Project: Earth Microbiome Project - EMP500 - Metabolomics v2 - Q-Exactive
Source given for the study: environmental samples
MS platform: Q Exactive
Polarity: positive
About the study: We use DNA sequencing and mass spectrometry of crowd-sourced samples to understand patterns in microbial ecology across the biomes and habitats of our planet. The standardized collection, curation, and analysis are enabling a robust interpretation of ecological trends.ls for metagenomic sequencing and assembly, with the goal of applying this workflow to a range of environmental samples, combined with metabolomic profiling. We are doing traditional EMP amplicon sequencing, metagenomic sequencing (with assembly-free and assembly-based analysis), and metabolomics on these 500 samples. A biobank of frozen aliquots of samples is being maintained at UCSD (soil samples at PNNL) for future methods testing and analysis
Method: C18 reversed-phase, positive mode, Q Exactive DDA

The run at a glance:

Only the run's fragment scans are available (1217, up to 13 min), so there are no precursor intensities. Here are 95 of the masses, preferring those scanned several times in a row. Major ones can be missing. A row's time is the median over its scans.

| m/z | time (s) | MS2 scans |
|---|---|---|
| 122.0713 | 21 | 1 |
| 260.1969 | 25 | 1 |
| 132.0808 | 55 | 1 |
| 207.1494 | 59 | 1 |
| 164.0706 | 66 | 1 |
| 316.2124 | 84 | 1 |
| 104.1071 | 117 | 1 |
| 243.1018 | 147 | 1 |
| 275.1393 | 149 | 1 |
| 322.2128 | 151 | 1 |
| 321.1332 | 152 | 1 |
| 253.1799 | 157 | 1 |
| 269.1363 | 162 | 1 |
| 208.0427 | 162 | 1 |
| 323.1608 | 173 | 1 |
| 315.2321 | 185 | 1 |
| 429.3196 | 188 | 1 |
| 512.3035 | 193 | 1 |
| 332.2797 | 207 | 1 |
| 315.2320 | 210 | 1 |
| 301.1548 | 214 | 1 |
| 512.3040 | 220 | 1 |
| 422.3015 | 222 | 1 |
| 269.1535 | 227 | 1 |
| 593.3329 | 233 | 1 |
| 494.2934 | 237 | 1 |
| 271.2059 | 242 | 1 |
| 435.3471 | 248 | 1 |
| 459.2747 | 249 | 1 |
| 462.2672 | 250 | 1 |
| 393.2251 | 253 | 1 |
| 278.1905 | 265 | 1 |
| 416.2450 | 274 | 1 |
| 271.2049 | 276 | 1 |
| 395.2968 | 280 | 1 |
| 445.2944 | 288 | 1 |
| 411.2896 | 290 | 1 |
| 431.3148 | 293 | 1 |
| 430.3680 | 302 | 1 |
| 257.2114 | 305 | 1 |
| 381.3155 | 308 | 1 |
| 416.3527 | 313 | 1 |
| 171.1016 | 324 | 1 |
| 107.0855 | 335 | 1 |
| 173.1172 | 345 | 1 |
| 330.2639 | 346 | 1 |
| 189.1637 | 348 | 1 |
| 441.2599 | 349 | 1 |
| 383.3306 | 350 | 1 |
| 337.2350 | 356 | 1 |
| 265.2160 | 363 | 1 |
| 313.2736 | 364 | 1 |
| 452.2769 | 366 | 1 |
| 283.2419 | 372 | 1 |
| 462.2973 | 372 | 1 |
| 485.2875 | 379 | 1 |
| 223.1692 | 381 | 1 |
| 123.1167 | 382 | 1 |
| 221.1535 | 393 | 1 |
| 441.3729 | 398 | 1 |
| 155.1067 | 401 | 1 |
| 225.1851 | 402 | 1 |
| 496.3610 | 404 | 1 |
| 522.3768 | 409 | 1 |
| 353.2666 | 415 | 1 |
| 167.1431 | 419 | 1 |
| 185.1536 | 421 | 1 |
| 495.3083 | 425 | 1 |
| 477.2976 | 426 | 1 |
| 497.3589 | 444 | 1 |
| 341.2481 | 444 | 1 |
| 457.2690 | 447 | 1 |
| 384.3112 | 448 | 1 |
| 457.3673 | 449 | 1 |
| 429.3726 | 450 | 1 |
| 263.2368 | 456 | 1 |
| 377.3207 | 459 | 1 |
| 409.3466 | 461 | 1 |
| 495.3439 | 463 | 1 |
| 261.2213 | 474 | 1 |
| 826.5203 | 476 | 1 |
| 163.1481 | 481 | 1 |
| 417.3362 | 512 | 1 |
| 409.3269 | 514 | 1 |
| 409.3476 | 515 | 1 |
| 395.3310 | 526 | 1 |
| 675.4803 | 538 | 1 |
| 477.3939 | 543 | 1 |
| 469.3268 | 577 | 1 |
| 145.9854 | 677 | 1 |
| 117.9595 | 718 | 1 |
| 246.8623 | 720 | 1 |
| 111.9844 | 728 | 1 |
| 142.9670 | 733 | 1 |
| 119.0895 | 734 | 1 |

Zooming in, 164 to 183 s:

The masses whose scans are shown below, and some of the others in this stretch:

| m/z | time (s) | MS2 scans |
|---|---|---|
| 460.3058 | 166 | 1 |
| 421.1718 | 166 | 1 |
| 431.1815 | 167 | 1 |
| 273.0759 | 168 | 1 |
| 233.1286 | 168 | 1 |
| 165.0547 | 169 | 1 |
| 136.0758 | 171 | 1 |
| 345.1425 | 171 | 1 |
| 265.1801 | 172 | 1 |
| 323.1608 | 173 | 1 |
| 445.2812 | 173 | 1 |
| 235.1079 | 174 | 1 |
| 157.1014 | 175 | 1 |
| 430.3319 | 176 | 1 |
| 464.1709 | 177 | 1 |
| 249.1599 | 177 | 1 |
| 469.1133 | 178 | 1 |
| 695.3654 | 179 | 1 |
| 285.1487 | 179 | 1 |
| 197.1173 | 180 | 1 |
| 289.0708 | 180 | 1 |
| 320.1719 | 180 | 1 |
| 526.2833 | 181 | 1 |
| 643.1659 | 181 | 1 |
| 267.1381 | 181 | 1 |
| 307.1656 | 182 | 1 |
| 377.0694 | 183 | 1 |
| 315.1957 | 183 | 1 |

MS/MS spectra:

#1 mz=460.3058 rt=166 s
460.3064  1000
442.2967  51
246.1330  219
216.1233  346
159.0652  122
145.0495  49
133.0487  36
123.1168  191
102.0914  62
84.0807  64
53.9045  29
Tentative composition C27H42NO5+. Confidence 0.87.
Peak assignments:
- 84.0807 C5H10N+
- 102.0914 C5H12NO+
- 123.1168 C9H15+
- 133.0487 C5H9O4+
- 145.0495 C6H9O4+
- 159.0652 C7H11O4+
- 216.1233 C10H18NO4+
- 246.1330 C11H20NO5+
- 442.2967 C27H40NO4+
- 460.3064 C27H42NO5+ precursor

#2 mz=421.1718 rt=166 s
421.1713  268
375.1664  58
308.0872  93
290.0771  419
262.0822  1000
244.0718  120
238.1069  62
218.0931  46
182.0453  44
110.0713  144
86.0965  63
Likely formula C19H24N4O7 ([M+H]+, ion C19H25N4O7+). Confidence 0.96. Class: Carboxylic acids and derivatives.
Peak assignments:
- 86.0965 C5H12N+
- 110.0713 C5H8N3+
- 182.0453 C8H8NO4+
- 218.0931 C11H12N3O2+
- 238.1069 C12H16NO4+
- 244.0718 C12H10N3O3+
- 262.0822 C12H12N3O4+
- 290.0771 C13H12N3O5+
- 308.0872 C13H14N3O6+
- 375.1664 C18H23N4O5+
- 421.1713 C19H25N4O7+ precursor

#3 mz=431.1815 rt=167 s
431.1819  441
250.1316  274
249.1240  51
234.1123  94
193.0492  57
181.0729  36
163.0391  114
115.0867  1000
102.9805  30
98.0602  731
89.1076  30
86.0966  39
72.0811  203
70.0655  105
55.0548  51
Tentative composition C22H27N2O7+. Confidence 0.59.
Peak assignments:
- 55.0548 C4H7+
- 70.0655 C4H8N+
- 72.0811 C4H10N+
- 98.0602 C5H8NO+
- 115.0867 C5H11N2O+
- 163.0391 C9H7O3+
- 193.0492 C10H9O4+
- 234.1123 C13H16NO3+
- 249.1240 C13H17N2O3+
- 250.1316 C13H18N2O3+•
- 431.1819 C22H27N2O7+ precursor

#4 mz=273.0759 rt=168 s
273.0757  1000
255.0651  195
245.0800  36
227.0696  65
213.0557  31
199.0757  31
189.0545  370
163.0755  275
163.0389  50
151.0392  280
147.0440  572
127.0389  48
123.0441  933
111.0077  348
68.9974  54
Ion formula C15H13O5+; adduct and structure open. Confidence 1.00.
Peak assignments:
- 68.9974 C3HO2+
- 111.0077 C5H3O3+
- 123.0441 C7H7O2+
- 127.0389 C6H7O3+
- 147.0440 C9H7O2+
- 151.0392 C8H7O3+
- 163.0389 C9H7O3+
- 189.0545 C11H9O3+
- 227.0696 C14H11O3+
- 255.0651 C15H11O4+
- 273.0757 C15H13O5+ precursor

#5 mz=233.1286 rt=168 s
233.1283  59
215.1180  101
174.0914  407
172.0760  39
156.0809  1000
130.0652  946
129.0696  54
[M+H]+ of C13H16N2O2; best candidate, uncertain: N-acetyl-l-tryptophanol, CC(=O)NC(CO)Cc1c[nH]c2ccccc12. Confidence 0.62. Class: Indoles and derivatives.
Peak assignments:
- 129.0696 C10H9+
- 130.0652 C9H8N+
- 156.0809 C11H10N+
- 174.0914 C11H12NO+
- 215.1180 C13H15N2O+
- 233.1283 C13H17N2O2+ precursor
Ranked candidates for C13H16N2O2 [M+H]+:
- 0.62 N-acetyl-l-tryptophanol, CC(=O)NC(CO)Cc1c[nH]c2ccccc12
- 0.38 something else

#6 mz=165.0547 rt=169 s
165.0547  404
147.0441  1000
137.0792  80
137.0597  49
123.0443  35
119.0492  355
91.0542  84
Ion formula C9H9O3+; adduct and structure open. Confidence 1.00. Class: Cinnamic acids and derivatives.
Peak assignments:
- 91.0542 C7H7+
- 119.0492 C8H7O+
- 137.0597 C8H9O2+
- 147.0441 C9H7O2+
- 165.0547 C9H9O3+ precursor

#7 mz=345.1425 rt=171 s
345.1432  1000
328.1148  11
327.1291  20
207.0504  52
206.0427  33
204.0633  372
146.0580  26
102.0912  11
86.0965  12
Tentative composition C16H22N2NaO5+. This ion alone may not settle the call. Confidence 0.65.
Peak assignments:
- 146.0580 C7H9NNaO+
- 204.0633 C9H11NNaO3+
- 206.0427 C8H9NNaO4+
- 207.0504 C8H10NNaO4+•
- 345.1432 C16H22N2NaO5+ precursor

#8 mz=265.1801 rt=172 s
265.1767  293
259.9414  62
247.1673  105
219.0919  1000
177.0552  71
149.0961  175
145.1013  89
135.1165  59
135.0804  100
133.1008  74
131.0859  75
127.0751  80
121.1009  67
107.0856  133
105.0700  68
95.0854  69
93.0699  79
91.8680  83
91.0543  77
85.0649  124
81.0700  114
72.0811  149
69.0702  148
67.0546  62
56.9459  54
Tentative composition C16H25O3+.

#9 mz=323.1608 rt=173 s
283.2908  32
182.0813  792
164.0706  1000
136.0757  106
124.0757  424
Tentative composition C16H23N2O5+. Confidence 0.51.
Peak assignments:
- 124.0757 C7H10NO+
- 136.0757 C8H10NO+
- 164.0706 C9H10NO2+
- 182.0813 C9H12NO3+

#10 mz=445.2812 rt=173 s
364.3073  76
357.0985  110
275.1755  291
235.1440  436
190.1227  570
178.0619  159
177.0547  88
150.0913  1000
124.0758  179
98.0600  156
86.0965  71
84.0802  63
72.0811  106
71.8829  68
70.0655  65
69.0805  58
Formula candidates: C24H37N4O4+, score 0.53. If right, neutral C24H36N4O4, [M+H]+. Under C24H37N4O4+: fragment formulas: 275.1755 C16H23N2O2+, 235.1440 C13H19N2O2+, 190.1227 C12H16NO+, 178.0619 C8H8N3O2+, 177.0547 C10H9O3+, 150.0913 C9H12NO+, 124.0758 C7H10NO+, 98.0600 C5H8NO+, 86.0965 C5H12N+, 84.0802 C5H10N+, 72.0811 C4H10N+, 70.0655 C4H8N+.

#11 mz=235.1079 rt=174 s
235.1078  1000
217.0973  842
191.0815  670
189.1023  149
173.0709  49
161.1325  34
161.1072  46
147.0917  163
[M+H]+ of C12H14N2O3; best candidate, uncertain: 4-(2-hydroxyethyl)-6,7-dimethyl-1H-quinoxaline-2,3-dione, Cc1cc2[nH]c(=O)c(=O)n(CCO)c2cc1C. Confidence 0.59. Class: Diazanaphthalenes.
Peak assignments:
- 147.0917 C9H11N2+
- 161.1072 C10H13N2+
- 173.0709 C10H9N2O+
- 189.1023 C11H13N2O+
- 191.0815 C10H11N2O2+
- 217.0973 C12H13N2O2+
- 235.1078 C12H15N2O3+ precursor
Ranked candidates for C12H14N2O3 [M+H]+:
- 0.59 4-(2-hydroxyethyl)-6,7-dimethyl-1H-quinoxaline-2,3-dione, Cc1cc2[nH]c(=O)c(=O)n(CCO)c2cc1C
- 0.41 something else

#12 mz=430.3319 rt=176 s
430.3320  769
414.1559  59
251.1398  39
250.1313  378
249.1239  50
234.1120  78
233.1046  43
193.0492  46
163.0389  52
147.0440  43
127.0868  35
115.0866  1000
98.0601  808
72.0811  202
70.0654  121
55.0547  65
Fragments with one fitting formula: 115.0866 C5H11N2O+, 98.0601 C5H8NO+, 72.0811 C4H10N+, 70.0654 C4H8N+, 55.0547 C4H7+.

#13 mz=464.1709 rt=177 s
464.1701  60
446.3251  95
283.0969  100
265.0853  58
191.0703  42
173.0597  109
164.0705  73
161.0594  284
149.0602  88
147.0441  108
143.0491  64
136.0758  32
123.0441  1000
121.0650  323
Tentative composition C26H26NO7+. Confidence 0.82.
Peak assignments:
- 121.0650 C8H9O+
- 123.0441 C7H7O2+
- 143.0491 C10H7O+
- 147.0441 C9H7O2+
- 149.0602 C9H9O2+
- 161.0594 C10H9O2+
- 164.0705 C9H10NO2+
- 173.0597 C11H9O2+
- 191.0703 C11H11O3+
- 265.0853 C17H13O3+
- 283.0969 C17H15O4+
- 464.1701 C26H26NO7+ precursor

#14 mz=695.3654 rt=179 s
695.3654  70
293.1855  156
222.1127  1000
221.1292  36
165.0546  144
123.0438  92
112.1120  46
Ion formula C37H51N4O9+; adduct and structure open. Confidence 0.99. Class: Phenols.
Peak assignments:
- 112.1120 C7H14N+
- 123.0438 C7H7O2+
- 165.0546 C9H9O3+
- 222.1127 C12H16NO3+
- 293.1855 C16H25N2O3+
- 695.3654 C37H51N4O9+ precursor

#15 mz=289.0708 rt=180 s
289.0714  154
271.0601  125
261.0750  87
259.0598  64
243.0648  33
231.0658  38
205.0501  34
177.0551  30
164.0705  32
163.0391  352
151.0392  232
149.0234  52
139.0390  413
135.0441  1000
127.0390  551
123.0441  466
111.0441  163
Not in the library, but it fragments like Dihydrodaidzein (O=C1c2ccc(O)cc2OCC1c1ccc(O)cc1) offset by +31.9898 = +O2. So [M+H]+ of C15H12O6. The link is tentative.
Peak assignments:
- 111.0441 C6H7O2+
- 123.0441 C7H7O2+
- 127.0390 C6H7O3+
- 135.0441 C8H7O2+
- 139.0390 C7H7O3+
- 151.0392 C8H7O3+
- 163.0391 C9H7O3+
- 231.0658 C13H11O4+
- 243.0648 C14H11O4+
- 259.0598 C14H11O5+
- 261.0750 C14H13O5+
- 271.0601 C15H11O5+
- 289.0714 C15H13O6+ precursor

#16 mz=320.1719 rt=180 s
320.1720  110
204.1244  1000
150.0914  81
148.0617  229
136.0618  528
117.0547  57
Likely formula C15H21N5O3 ([M+H]+, ion C15H22N5O3+). Confidence 0.99.
Peak assignments:
- 117.0547 C5H9O3+
- 136.0618 C5H6N5+
- 148.0617 C6H6N5+
- 150.0914 C9H12NO+
- 204.1244 C10H14N5+
- 320.1720 C15H22N5O3+ precursor

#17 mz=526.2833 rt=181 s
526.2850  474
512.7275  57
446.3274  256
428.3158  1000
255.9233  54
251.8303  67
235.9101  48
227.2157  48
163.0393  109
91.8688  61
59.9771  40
Tentative composition C27H44NO7S+. Confidence 0.72.
Peak assignments:
- 163.0393 C9H7O3+
- 428.3158 C27H42NO3+
- 446.3274 C27H44NO4+
- 526.2850 C27H44NO7S+ precursor

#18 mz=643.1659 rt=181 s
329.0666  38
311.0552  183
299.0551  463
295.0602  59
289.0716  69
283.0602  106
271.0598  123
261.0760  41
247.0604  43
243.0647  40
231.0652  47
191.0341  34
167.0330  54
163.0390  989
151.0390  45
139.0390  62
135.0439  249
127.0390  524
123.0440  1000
Ion formula C31H31O15+; adduct and structure open. Confidence 0.99.
Peak assignments:
- 123.0440 C7H7O2+
- 127.0390 C6H7O3+
- 135.0439 C8H7O2+
- 139.0390 C7H7O3+
- 151.0390 C8H7O3+
- 163.0390 C9H7O3+
- 167.0330 C8H7O4+
- 231.0652 C13H11O4+
- 247.0604 C13H11O5+
- 261.0760 C14H13O5+
- 271.0598 C15H11O5+
- 283.0602 C16H11O5+
- 289.0716 C15H13O6+
- 295.0602 C17H11O5+
- 299.0551 C16H11O6+
- 311.0552 C17H11O6+

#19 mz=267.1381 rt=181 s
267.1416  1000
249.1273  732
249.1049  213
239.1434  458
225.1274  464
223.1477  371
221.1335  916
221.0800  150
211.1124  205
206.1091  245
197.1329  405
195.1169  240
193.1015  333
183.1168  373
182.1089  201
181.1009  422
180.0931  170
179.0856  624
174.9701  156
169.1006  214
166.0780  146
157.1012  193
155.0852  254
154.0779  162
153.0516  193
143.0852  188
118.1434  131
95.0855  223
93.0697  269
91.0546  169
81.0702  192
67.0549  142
Ion formula C18H19O2+; adduct and structure open. Confidence 1.00.
Peak assignments:
- 67.0549 C5H7+
- 81.0702 C6H9+
- 91.0546 C7H7+
- 93.0697 C7H9+
- 95.0855 C7H11+
- 143.0852 C11H11+
- 154.0779 C12H10+•
- 155.0852 C12H11+
- 157.1012 C12H13+
- 166.0780 C13H10+•
- 169.1006 C13H13+
- 179.0856 C14H11+
- 180.0931 C14H12+•
- 181.1009 C14H13+
- 182.1089 C14H14+•
- 183.1168 C14H15+
- 193.1015 C15H13+
- 195.1169 C15H15+
- 197.1329 C15H17+
- 206.1091 C16H14+•
- 211.1124 C15H15O+
- 223.1477 C17H19+
- 225.1274 C16H17O+
- 239.1434 C17H19O+
- 249.1273 C18H17O+

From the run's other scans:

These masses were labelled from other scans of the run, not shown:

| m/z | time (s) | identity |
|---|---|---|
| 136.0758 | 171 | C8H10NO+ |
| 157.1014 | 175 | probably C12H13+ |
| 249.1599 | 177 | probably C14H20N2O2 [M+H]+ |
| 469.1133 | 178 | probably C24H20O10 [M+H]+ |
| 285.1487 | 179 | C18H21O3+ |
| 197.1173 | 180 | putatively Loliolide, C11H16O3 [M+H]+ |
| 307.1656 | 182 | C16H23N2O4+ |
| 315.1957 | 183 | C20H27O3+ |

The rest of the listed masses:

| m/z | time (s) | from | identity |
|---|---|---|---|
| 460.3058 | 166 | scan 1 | tentatively C27H42NO5+ |
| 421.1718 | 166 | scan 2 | probably C19H24N4O7 [M+H]+ |
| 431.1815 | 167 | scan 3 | tentatively C22H27N2O7+ |
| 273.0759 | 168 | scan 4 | C15H13O5+ |
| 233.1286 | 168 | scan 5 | tentatively N-acetyl-l-tryptophanol, C13H16N2O2 [M+H]+ |
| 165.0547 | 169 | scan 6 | C9H9O3+ |
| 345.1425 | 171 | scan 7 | tentatively C16H22N2NaO5+ |
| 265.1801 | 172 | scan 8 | tentatively C16H25O3+ |
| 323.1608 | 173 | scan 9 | tentatively C16H23N2O5+ |
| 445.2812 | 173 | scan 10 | not assigned |
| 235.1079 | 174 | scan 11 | tentatively 4-(2-hydroxyethyl)-6,7-dimethyl-1H-quinoxaline-2,3-dione, C12H14N2O3 [M+H]+ |
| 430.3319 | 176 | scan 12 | not assigned |
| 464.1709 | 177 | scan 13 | tentatively C26H26NO7+ |
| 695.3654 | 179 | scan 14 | C37H51N4O9+ |
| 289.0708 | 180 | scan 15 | probably C15H12O6 [M+H]+ |
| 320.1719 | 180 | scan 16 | probably C15H21N5O3 [M+H]+ |
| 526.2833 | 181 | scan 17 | tentatively C27H44NO7S+ |
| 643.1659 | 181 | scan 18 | C31H31O15+ |
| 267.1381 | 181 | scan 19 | C18H19O2+ |
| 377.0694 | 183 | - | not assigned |